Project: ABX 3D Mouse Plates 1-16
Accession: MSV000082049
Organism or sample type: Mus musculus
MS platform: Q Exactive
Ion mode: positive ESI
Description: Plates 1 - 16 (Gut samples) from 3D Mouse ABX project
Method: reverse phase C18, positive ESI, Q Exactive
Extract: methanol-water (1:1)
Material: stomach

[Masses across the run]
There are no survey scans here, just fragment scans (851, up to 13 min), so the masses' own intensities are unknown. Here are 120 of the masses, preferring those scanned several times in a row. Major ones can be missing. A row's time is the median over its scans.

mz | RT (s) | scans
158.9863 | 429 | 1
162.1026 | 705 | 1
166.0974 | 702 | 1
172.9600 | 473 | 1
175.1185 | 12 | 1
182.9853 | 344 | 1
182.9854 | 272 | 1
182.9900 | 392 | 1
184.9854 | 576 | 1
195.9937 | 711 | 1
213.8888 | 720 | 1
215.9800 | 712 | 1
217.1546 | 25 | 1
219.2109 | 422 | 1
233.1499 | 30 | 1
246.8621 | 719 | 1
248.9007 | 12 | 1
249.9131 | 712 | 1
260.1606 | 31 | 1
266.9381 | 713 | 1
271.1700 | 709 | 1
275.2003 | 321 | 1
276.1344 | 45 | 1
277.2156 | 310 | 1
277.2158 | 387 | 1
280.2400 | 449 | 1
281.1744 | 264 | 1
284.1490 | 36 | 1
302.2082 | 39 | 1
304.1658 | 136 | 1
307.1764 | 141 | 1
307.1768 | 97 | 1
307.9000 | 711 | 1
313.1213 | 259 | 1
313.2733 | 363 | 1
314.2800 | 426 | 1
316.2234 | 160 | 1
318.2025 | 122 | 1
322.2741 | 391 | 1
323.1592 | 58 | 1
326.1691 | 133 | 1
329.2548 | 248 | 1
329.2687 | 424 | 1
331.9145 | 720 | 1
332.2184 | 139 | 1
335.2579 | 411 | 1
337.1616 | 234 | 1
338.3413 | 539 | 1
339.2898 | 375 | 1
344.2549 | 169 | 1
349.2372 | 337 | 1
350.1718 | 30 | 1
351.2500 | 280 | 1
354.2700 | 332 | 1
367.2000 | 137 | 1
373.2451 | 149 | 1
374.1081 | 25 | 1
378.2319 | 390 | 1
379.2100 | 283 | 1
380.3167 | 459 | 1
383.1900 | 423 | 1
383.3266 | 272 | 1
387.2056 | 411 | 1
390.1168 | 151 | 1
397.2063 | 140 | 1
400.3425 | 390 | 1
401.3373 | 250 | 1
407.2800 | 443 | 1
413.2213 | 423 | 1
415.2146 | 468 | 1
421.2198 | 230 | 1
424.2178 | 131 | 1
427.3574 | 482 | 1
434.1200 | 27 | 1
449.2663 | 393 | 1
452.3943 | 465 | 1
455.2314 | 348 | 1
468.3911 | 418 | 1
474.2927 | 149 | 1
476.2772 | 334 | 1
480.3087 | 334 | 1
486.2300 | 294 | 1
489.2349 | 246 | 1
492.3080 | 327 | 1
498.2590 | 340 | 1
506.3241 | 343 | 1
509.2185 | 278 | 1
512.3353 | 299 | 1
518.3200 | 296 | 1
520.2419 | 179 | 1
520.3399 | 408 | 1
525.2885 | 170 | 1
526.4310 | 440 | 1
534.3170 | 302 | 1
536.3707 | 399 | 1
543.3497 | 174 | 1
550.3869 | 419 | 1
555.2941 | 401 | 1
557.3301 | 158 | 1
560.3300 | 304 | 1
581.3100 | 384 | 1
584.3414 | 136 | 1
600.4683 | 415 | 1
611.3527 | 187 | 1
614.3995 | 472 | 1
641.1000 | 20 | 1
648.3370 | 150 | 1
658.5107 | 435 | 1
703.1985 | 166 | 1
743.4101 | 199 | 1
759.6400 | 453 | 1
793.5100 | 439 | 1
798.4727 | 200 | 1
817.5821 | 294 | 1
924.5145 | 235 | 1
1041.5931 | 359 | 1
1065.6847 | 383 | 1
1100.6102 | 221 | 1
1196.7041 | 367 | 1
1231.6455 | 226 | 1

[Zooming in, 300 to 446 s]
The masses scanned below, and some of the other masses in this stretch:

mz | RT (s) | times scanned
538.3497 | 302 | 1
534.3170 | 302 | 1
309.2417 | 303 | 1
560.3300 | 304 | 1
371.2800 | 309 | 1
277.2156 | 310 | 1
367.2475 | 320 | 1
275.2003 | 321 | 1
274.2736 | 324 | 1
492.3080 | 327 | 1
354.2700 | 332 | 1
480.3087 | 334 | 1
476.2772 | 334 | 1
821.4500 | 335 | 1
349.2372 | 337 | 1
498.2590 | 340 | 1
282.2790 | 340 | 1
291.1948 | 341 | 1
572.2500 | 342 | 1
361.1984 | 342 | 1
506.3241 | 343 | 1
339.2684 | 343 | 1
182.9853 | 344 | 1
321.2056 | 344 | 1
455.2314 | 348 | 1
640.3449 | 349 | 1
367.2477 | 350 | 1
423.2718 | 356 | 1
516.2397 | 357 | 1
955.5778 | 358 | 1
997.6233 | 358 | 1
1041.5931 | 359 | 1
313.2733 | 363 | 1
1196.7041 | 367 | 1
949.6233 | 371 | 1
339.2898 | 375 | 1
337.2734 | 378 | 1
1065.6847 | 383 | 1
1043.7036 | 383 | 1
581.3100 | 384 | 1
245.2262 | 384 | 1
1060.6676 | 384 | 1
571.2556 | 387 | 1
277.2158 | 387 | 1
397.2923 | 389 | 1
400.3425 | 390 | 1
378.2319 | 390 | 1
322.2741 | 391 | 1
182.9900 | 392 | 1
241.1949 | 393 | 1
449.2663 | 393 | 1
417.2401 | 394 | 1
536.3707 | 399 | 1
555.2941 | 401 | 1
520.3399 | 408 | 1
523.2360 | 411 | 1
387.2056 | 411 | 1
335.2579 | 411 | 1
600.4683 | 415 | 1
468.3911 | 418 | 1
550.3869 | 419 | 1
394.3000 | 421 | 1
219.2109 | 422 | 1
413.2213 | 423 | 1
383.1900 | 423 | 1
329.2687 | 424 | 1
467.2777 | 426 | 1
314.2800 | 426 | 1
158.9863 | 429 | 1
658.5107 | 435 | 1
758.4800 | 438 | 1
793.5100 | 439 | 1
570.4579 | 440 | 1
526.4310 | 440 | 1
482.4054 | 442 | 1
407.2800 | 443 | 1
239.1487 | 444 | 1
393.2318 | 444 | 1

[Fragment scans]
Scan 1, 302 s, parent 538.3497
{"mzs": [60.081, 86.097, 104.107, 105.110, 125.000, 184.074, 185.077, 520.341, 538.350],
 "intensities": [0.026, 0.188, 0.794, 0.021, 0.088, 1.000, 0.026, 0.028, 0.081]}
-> [M+H]+ of LPC 18:1;O, C26H52NO8P.
Peak formulas, by exact mass: 86.097: C5H12N+ | 104.107: C5H14NO+ | 125.000: C2H6O4P+ | 184.074: C5H15NO4P+ | 538.350: C26H53NO8P+ precursor

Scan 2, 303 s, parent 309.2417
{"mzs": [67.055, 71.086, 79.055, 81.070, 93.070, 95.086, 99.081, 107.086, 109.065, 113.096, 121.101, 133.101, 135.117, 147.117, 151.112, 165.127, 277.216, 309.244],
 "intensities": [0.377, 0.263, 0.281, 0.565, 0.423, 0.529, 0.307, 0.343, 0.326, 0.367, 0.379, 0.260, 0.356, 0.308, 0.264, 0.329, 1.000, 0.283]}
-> Level 3: related to FA 18:3;O, with +CH2 (+14.0157 Da). Likely C19H32O3, observed as [M+H]+. Probably one more CH2 (methylated form or homolog); the site is not known. The scaffold is a hypothesis.
Peak formulas, by exact mass: 67.055: C5H7+ | 71.086: C5H11+ | 79.055: C6H7+ | 81.070: C6H9+ | 93.070: C7H9+ | 95.086: C7H11+ | 99.081: C6H11O+ | 107.086: C8H11+ | 109.065: C7H9O+ | 113.096: C7H13O+ | 121.101: C9H13+ | 133.101: C10H13+ | 135.117: C10H15+ | 147.117: C11H15+ | 151.112: C10H15O+ | 165.127: C11H17O+ | 277.216: C18H29O2+ | 309.244: C19H33O3+ precursor

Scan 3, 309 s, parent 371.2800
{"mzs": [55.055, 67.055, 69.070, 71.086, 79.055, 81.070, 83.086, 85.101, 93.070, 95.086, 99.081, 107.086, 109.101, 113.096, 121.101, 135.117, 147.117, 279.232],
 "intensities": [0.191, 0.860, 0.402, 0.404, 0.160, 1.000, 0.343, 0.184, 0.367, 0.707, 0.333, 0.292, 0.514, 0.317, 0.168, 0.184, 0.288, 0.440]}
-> Ion C21H39O5+, likely [M+H]+ of C21H38O5; structure open.
Peak formulas, by exact mass: 55.055: C4H7+ | 67.055: C5H7+ | 69.070: C5H9+ | 71.086: C5H11+ | 79.055: C6H7+ | 81.070: C6H9+ | 83.086: C6H11+ | 85.101: C6H13+ | 93.070: C7H9+ | 95.086: C7H11+ | 99.081: C6H11O+ | 107.086: C8H11+ | 109.101: C8H13+ | 113.096: C7H13O+ | 121.101: C9H13+ | 135.117: C10H15+ | 147.117: C11H15+ | 279.232: C18H31O2+

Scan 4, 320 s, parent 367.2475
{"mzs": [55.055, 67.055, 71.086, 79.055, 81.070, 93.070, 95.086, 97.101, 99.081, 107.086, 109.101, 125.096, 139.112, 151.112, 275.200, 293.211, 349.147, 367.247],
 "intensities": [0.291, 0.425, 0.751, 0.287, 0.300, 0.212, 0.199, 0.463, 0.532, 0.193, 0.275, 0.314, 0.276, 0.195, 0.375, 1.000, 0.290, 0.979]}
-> The ion is C21H35O5+.
Peak formulas, by exact mass: 55.055: C4H7+ | 67.055: C5H7+ | 71.086: C5H11+ | 79.055: C6H7+ | 81.070: C6H9+ | 93.070: C7H9+ | 95.086: C7H11+ | 97.101: C7H13+ | 99.081: C6H11O+ | 107.086: C8H11+ | 109.101: C8H13+ | 125.096: C8H13O+ | 139.112: C9H15O+ | 151.112: C10H15O+ | 275.200: C18H27O2+ | 293.211: C18H29O3+ | 367.247: C21H35O5+ precursor

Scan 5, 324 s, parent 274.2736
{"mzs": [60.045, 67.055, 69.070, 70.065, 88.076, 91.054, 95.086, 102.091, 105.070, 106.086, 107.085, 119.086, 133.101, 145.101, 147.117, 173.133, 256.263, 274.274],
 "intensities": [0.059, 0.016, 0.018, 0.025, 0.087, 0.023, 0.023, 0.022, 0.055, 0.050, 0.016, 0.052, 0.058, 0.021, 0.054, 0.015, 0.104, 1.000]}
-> The ion is C16H36NO2+.
Peak formulas, by exact mass: 67.055: C5H7+ | 69.070: C5H9+ | 95.086: C7H11+ | 107.085: C8H11+ | 256.263: C16H34NO+ | 274.274: C16H36NO2+ precursor

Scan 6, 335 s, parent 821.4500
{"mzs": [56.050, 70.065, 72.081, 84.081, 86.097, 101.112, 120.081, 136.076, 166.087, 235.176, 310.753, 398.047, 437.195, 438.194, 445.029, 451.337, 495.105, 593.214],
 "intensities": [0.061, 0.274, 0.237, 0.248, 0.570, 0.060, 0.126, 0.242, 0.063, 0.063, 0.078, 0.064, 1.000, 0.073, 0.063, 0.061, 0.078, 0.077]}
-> Low-mass fragments fit 166.087 C9H12NO2+, 136.076 C8H10NO+, 120.081 C8H10N+, 86.097 C5H12N+, 84.081 C5H10N+, 72.081 C4H10N+, 70.065 C4H8N+, 56.050 C3H6N+. Possible markers: 136.076 (tyrosine immonium), 86.097 (leucine or isoleucine immonium), 84.081 (lysine or pipecolate immonium).

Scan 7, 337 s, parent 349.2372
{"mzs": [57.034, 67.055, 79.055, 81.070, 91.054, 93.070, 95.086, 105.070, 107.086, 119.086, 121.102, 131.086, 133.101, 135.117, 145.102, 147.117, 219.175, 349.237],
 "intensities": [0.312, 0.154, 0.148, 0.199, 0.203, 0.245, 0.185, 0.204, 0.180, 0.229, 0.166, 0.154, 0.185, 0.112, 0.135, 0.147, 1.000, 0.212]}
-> The ion is C21H33O4+.
Peak formulas, by exact mass: 57.034: C3H5O+ | 67.055: C5H7+ | 79.055: C6H7+ | 81.070: C6H9+ | 91.054: C7H7+ | 93.070: C7H9+ | 95.086: C7H11+ | 105.070: C8H9+ | 107.086: C8H11+ | 119.086: C9H11+ | 121.102: C9H13+ | 131.086: C10H11+ | 133.101: C10H13+ | 135.117: C10H15+ | 145.102: C11H13+ | 147.117: C11H15+ | 219.175: C15H23O+ | 349.237: C21H33O4+ precursor

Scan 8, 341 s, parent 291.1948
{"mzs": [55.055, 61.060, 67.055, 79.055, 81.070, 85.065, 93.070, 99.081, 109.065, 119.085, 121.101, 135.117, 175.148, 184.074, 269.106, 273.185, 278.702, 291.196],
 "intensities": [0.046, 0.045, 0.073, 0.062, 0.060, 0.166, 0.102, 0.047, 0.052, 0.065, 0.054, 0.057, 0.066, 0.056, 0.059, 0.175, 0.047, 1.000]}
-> Formula only (level 4): ion C18H27O3+; adduct uncertain.
Peak formulas, by exact mass: 55.055: C4H7+ | 67.055: C5H7+ | 79.055: C6H7+ | 81.070: C6H9+ | 85.065: C5H9O+ | 93.070: C7H9+ | 99.081: C6H11O+ | 109.065: C7H9O+ | 119.085: C9H11+ | 121.101: C9H13+ | 135.117: C10H15+ | 175.148: C13H19+ | 273.185: C18H25O2+ | 291.196: C18H27O3+ precursor

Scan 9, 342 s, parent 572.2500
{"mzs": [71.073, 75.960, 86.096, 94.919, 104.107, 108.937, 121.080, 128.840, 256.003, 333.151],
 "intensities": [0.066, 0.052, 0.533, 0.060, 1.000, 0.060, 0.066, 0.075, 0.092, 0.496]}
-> Low-mass fragments fit 104.107 C5H14NO+, 86.096 C5H12N+. Possible markers: 104.107 (choline), 86.096 (leucine or isoleucine immonium).

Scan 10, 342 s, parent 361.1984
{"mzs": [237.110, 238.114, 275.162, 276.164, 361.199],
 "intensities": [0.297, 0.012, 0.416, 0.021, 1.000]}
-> Ion C19H30NaO5+, likely [M+Na]+ of C19H30O5; structure open.
Peak formulas, by exact mass: 237.110: C11H18NaO4+ | 275.162: C15H24NaO3+ | 361.199: C19H30NaO5+ precursor

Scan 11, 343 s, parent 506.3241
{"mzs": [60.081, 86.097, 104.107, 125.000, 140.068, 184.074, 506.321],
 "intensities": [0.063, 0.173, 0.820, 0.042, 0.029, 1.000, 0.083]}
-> Level 3: LPC 17:2 | C25H48NO7P | [M+H]+.
Peak formulas, by exact mass: 60.081: C3H10N+ | 86.097: C5H12N+ | 104.107: C5H14NO+ | 125.000: C2H6O4P+ | 184.074: C5H15NO4P+ | 506.321: C25H49NO7P+ precursor

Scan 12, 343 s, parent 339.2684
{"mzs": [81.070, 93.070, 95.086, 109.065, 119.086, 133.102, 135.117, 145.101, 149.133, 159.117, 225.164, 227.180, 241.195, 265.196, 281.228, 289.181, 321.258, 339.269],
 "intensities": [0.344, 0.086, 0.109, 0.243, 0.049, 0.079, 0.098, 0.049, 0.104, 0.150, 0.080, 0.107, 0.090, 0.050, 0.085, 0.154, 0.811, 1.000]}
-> Ion formula probably C24H35O+.
Peak formulas, by exact mass: 81.070: C6H9+ | 93.070: C7H9+ | 95.086: C7H11+ | 109.065: C7H9O+ | 119.086: C9H11+ | 133.102: C10H13+ | 135.117: C10H15+ | 145.101: C11H13+ | 149.133: C11H17+ | 159.117: C12H15+ | 225.164: C17H21+ | 227.180: C17H23+ | 241.195: C18H25+ | 265.196: C20H25+ | 281.228: C21H29+ | 321.258: C24H33+ | 339.269: C24H35O+ precursor

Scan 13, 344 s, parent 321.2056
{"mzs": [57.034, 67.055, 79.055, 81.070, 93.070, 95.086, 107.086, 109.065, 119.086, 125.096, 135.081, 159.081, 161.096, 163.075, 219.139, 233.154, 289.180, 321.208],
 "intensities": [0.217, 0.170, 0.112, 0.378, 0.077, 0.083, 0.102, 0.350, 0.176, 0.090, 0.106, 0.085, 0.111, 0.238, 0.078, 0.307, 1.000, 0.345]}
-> Tentatively the lipid FA 18:5;O2 methyl ester (C19H28O4, [M+H]+).
Peak formulas, by exact mass: 57.034: C3H5O+ | 67.055: C5H7+ | 79.055: C6H7+ | 81.070: C6H9+ | 93.070: C7H9+ | 95.086: C7H11+ | 107.086: C8H11+ | 109.065: C7H9O+ | 119.086: C9H11+ | 125.096: C8H13O+ | 135.081: C9H11O+ | 159.081: C11H11O+ | 161.096: C11H13O+ | 163.075: C10H11O2+ | 233.154: C15H21O2+ | 289.180: C18H25O3+ | 321.208: C19H29O4+ precursor

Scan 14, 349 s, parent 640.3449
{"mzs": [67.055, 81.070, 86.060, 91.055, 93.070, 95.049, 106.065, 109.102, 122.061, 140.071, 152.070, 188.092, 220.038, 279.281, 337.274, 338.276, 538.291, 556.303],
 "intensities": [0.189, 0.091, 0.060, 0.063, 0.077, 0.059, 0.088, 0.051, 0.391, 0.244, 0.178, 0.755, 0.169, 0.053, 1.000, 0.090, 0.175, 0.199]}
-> Ion C29H55NO12P+, likely [M+H]+ of C29H54NO12P; structure open.
Candidates for C29H54NO12P [M+H]+, with the chance of each: 0.39 CCCCCC=CCC=CCCCCCCCC(=O)OCC(O)COP(=O)(O)OCCNCC1(O)OCC(O)C(O)C1O | 0.27 CCCCCC=CCC=CCCCCCCCC(=O)OC(CO)COP(=O)(O)OCCNCC1(O)OCC(O)C(O)C1O | 0.06 Hexosyl LPE 18:2, CCCCCC=CCC=CCCCCCCCC(=O)OC(CO)COP(=O)(O)OCCNC1OC(CO)C(O)C(O)C1O | 0.28 none of these
Peak formulas, by exact mass: 67.055: C5H7+ | 81.070: C6H9+ | 86.060: C4H8NO+ | 91.055: C7H7+ | 93.070: C7H9+ | 95.049: C6H7O+ | 106.065: C7H8N+ | 109.102: C8H13+ | 122.061: C7H8NO+ | 140.071: C7H10NO2+ | 152.070: C8H10NO2+ | 188.092: C8H14NO4+ | 220.038: C7H11NO5P+ | 337.274: C21H37O3+ | 556.303: C28H47NO8P+

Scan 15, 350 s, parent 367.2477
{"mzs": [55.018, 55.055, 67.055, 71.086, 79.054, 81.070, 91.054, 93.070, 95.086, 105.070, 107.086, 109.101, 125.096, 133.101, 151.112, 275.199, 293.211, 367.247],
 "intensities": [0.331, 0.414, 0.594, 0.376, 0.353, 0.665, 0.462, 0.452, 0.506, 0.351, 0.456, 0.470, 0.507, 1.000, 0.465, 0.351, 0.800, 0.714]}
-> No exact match. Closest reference: FA 18:2;O3 ([M+H-H2O]+ 311.2217), shifted by +56.0262 (+C3H4O). That gives C21H35O5+. The link is tentative.
Peak formulas, by exact mass: 55.055: C4H7+ | 67.055: C5H7+ | 79.054: C6H7+ | 81.070: C6H9+ | 91.054: C7H7+ | 93.070: C7H9+ | 95.086: C7H11+ | 105.070: C8H9+ | 107.086: C8H11+ | 109.101: C8H13+ | 125.096: C8H13O+ | 133.101: C10H13+ | 151.112: C10H15O+ | 293.211: C18H29O3+ | 367.247: C21H35O5+ precursor

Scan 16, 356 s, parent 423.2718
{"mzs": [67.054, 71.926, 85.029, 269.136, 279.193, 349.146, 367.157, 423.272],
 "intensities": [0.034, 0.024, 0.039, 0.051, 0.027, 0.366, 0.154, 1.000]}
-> The ion is C22H40NaO6+. Another ion of the same compound would help confirm this.

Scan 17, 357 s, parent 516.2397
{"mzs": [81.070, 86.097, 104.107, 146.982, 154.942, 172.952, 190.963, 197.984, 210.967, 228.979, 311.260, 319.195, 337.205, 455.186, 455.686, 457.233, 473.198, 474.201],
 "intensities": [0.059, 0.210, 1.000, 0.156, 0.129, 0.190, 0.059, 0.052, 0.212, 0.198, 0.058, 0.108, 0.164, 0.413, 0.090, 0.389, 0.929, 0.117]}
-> Low-mass fragments fit 104.107 C5H14NO+, 86.097 C5H12N+, 81.070 C6H9+. Possible markers: 104.107 (choline), 86.097 (leucine or isoleucine immonium).

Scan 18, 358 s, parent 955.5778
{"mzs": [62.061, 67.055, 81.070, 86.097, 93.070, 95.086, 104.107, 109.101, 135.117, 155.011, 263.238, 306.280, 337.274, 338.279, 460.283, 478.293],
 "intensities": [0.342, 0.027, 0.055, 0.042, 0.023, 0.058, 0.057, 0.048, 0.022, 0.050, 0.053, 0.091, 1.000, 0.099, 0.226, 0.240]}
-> The ion is C46H89N2O14P2+. Likely class: Glycerophospholipids.
Peak formulas, by exact mass: 62.061: C2H8NO+ | 81.070: C6H9+ | 86.097: C5H12N+ | 95.086: C7H11+ | 104.107: C5H14NO+ | 109.101: C8H13+ | 155.011: C3H8O5P+ | 263.238: C18H31O+ | 306.280: C20H36NO+ | 337.274: C21H37O3+ | 478.293: C23H45NO7P+

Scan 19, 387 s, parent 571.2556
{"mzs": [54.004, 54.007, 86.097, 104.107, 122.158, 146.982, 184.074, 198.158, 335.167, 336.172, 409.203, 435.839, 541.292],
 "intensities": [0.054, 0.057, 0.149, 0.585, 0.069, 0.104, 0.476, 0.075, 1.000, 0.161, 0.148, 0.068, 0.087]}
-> Mass differences fit C6H10O5 to 409.203. Low-mass fragments fit 104.107 C5H14NO+, 86.097 C5H12N+. Possible markers: 104.107 (choline).

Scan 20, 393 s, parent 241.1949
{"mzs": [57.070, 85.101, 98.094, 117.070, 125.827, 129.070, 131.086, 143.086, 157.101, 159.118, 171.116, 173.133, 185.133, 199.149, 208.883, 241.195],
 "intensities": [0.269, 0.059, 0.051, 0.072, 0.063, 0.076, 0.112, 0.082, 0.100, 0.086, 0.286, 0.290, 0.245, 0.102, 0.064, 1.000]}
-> The ion is C18H25+.
Peak formulas, by exact mass: 57.070: C4H9+ | 85.101: C6H13+ | 117.070: C9H9+ | 129.070: C10H9+ | 131.086: C10H11+ | 143.086: C11H11+ | 157.101: C12H13+ | 171.116: C13H15+ | 173.133: C13H17+ | 185.133: C14H17+ | 199.149: C15H19+ | 241.195: C18H25+ precursor

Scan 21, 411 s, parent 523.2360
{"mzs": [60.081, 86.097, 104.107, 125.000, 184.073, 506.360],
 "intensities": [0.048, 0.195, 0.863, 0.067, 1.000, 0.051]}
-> Low-mass fragments fit 104.107 C5H14NO+, 86.097 C5H12N+. Possible markers: 104.107 (choline).

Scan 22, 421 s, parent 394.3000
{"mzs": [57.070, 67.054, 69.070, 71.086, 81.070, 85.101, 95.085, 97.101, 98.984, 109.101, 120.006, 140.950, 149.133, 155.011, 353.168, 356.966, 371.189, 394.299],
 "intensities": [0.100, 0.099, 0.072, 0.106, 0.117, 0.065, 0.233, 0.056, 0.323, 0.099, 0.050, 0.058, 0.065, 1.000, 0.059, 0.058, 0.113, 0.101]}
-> Low-mass fragments fit 149.133 C11H17+, 109.101 C8H13+, 97.101 C7H13+, 95.085 C7H11+, 85.101 C6H13+, 81.070 C6H9+, 71.086 C5H11+, 69.070 C5H9+, 67.054 C5H7+, 57.070 C4H9+.

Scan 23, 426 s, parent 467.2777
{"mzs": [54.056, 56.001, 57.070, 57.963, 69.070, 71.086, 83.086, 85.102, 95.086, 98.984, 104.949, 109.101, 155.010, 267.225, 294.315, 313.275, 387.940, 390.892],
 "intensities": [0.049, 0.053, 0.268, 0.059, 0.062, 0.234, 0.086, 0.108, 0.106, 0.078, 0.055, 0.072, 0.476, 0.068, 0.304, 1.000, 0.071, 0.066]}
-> Ion formula probably C22H44O8P+.
Peak formulas, by exact mass: 57.070: C4H9+ | 69.070: C5H9+ | 71.086: C5H11+ | 83.086: C6H11+ | 85.102: C6H13+ | 95.086: C7H11+ | 98.984: H4O4P+ | 109.101: C8H13+ | 155.010: C3H8O5P+ | 313.275: C19H37O3+

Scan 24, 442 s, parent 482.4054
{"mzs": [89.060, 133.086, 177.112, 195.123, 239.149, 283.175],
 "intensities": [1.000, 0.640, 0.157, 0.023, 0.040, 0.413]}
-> Ion C25H56NO7+, likely [M+NH4]+ of C25H52O7; structure open. Likely class: Organooxygen compounds.
Candidates for C25H52O7 [M+NH4]+, with the chance of each: 0.27 CCCCCCCCCCCCCOCCOCCOCCOCCOCCOCCO | 0.08 CCCCCCCCCCCC(C)OCCOCCOCCOCCOCCOCCO (in silico) | 0.65 none of these
Peak formulas, by exact mass: 239.149: C10H23O6+ | 283.175: C12H27O7+

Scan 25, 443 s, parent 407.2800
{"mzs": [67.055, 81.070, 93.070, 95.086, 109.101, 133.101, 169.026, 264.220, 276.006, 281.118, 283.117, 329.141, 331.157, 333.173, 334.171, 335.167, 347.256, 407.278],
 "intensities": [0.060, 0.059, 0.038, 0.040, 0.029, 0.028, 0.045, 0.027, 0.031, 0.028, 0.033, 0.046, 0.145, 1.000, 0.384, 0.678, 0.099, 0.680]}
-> Low-mass fragments fit 81.070 C6H9+, 67.055 C5H7+.

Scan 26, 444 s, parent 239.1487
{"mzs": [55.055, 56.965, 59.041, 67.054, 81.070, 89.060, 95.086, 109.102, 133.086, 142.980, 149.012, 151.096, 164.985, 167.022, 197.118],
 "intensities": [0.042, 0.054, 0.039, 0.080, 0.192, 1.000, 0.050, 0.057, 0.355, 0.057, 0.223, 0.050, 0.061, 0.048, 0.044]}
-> Tentatively pentaethylene glycol, OCCOCCOCCOCCOCCO (C10H22O6, [M+H]+).
Candidates for C10H22O6 [M+H]+, with the chance of each: 0.60 pentaethylene glycol, OCCOCCOCCOCCOCCO | 0.40 none of these
Peak formulas, by exact mass: 55.055: C4H7+ | 67.054: C5H7+ | 81.070: C6H9+ | 89.060: C4H9O2+ | 95.086: C7H11+ | 109.102: C8H13+ | 133.086: C6H13O3+ | 151.096: C6H15O4+

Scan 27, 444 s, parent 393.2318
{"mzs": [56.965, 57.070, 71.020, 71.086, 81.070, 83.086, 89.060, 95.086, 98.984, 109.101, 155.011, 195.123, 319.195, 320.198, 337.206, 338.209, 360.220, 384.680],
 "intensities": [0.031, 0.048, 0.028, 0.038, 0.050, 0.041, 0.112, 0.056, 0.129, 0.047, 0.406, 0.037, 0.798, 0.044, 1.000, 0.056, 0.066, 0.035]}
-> Low-mass fragments fit 95.086 C7H11+, 89.060 C4H9O2+.

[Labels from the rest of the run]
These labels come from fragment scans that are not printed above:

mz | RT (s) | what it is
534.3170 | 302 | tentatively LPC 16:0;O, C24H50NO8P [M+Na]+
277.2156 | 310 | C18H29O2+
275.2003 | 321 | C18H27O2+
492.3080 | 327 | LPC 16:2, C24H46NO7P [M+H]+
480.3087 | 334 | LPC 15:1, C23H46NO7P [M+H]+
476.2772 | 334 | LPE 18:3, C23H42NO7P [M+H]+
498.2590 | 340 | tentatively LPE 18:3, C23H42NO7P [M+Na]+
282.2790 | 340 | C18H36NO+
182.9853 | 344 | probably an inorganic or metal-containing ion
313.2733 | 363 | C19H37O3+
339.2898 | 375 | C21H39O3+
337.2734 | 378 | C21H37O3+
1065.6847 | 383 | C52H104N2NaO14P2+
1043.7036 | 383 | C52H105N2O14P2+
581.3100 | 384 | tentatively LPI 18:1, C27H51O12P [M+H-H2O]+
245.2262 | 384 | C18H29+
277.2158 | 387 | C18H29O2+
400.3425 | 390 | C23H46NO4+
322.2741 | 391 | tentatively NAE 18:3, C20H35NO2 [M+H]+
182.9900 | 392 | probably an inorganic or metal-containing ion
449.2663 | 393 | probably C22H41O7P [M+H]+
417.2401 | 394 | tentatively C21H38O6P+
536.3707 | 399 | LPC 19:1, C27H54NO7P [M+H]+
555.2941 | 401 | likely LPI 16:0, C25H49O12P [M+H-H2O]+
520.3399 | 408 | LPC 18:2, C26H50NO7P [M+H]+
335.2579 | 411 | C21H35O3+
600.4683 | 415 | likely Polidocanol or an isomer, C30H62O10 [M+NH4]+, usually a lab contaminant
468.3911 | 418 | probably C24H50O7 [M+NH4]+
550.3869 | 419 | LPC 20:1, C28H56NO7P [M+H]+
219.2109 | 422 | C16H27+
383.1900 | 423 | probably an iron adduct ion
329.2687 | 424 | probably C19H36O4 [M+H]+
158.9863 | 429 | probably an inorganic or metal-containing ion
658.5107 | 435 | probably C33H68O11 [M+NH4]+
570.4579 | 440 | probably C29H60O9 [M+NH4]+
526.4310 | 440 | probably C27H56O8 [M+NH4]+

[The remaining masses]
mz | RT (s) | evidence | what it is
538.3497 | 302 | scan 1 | LPC 18:1;O, C26H52NO8P [M+H]+
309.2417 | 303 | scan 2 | probably C19H32O3 [M+H]+
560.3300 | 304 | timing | probably [M+Na]+ of the molecule that gives 538.3497 (LPC 18:1;O)
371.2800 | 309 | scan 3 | probably C21H38O5 [M+H]+
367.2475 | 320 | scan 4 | C21H35O5+
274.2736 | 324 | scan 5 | C16H36NO2+
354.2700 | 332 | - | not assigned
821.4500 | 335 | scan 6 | not assigned
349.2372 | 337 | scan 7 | C21H33O4+
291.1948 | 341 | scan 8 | C18H27O3+
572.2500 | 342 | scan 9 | not assigned
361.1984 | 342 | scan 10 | probably C19H30O5 [M+Na]+
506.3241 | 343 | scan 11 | LPC 17:2, C25H48NO7P [M+H]+
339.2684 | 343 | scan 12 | tentatively C24H35O+
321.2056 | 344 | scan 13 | tentatively FA 18:5;O2 methyl ester, C19H28O4 [M+H]+
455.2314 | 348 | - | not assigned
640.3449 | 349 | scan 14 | probably C29H54NO12P [M+H]+
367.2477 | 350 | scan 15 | C21H35O5+
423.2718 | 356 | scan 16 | probably C22H40NaO6+
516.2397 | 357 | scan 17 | not assigned
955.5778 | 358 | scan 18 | C46H89N2O14P2+
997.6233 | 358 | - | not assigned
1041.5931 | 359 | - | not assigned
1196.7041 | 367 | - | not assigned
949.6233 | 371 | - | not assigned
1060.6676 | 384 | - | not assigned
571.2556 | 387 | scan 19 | not assigned
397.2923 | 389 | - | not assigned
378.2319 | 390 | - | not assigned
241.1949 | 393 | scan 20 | C18H25+
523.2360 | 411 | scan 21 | not assigned
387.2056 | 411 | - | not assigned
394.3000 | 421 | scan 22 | not assigned
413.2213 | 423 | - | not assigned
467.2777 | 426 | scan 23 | tentatively C22H44O8P+
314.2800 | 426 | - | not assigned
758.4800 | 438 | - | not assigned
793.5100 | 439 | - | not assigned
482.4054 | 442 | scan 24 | probably C25H52O7 [M+NH4]+
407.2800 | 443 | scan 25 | not assigned
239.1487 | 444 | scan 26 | tentatively pentaethylene glycol, C10H22O6 [M+H]+, usually a lab contaminant
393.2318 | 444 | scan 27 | not assigned

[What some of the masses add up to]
- At 302 s, 2 masses probably come from one molecule, LPC 18:1;O (C26H52NO8P): 538.3497 [M+H]+ and 560.3300 [M+Na]+.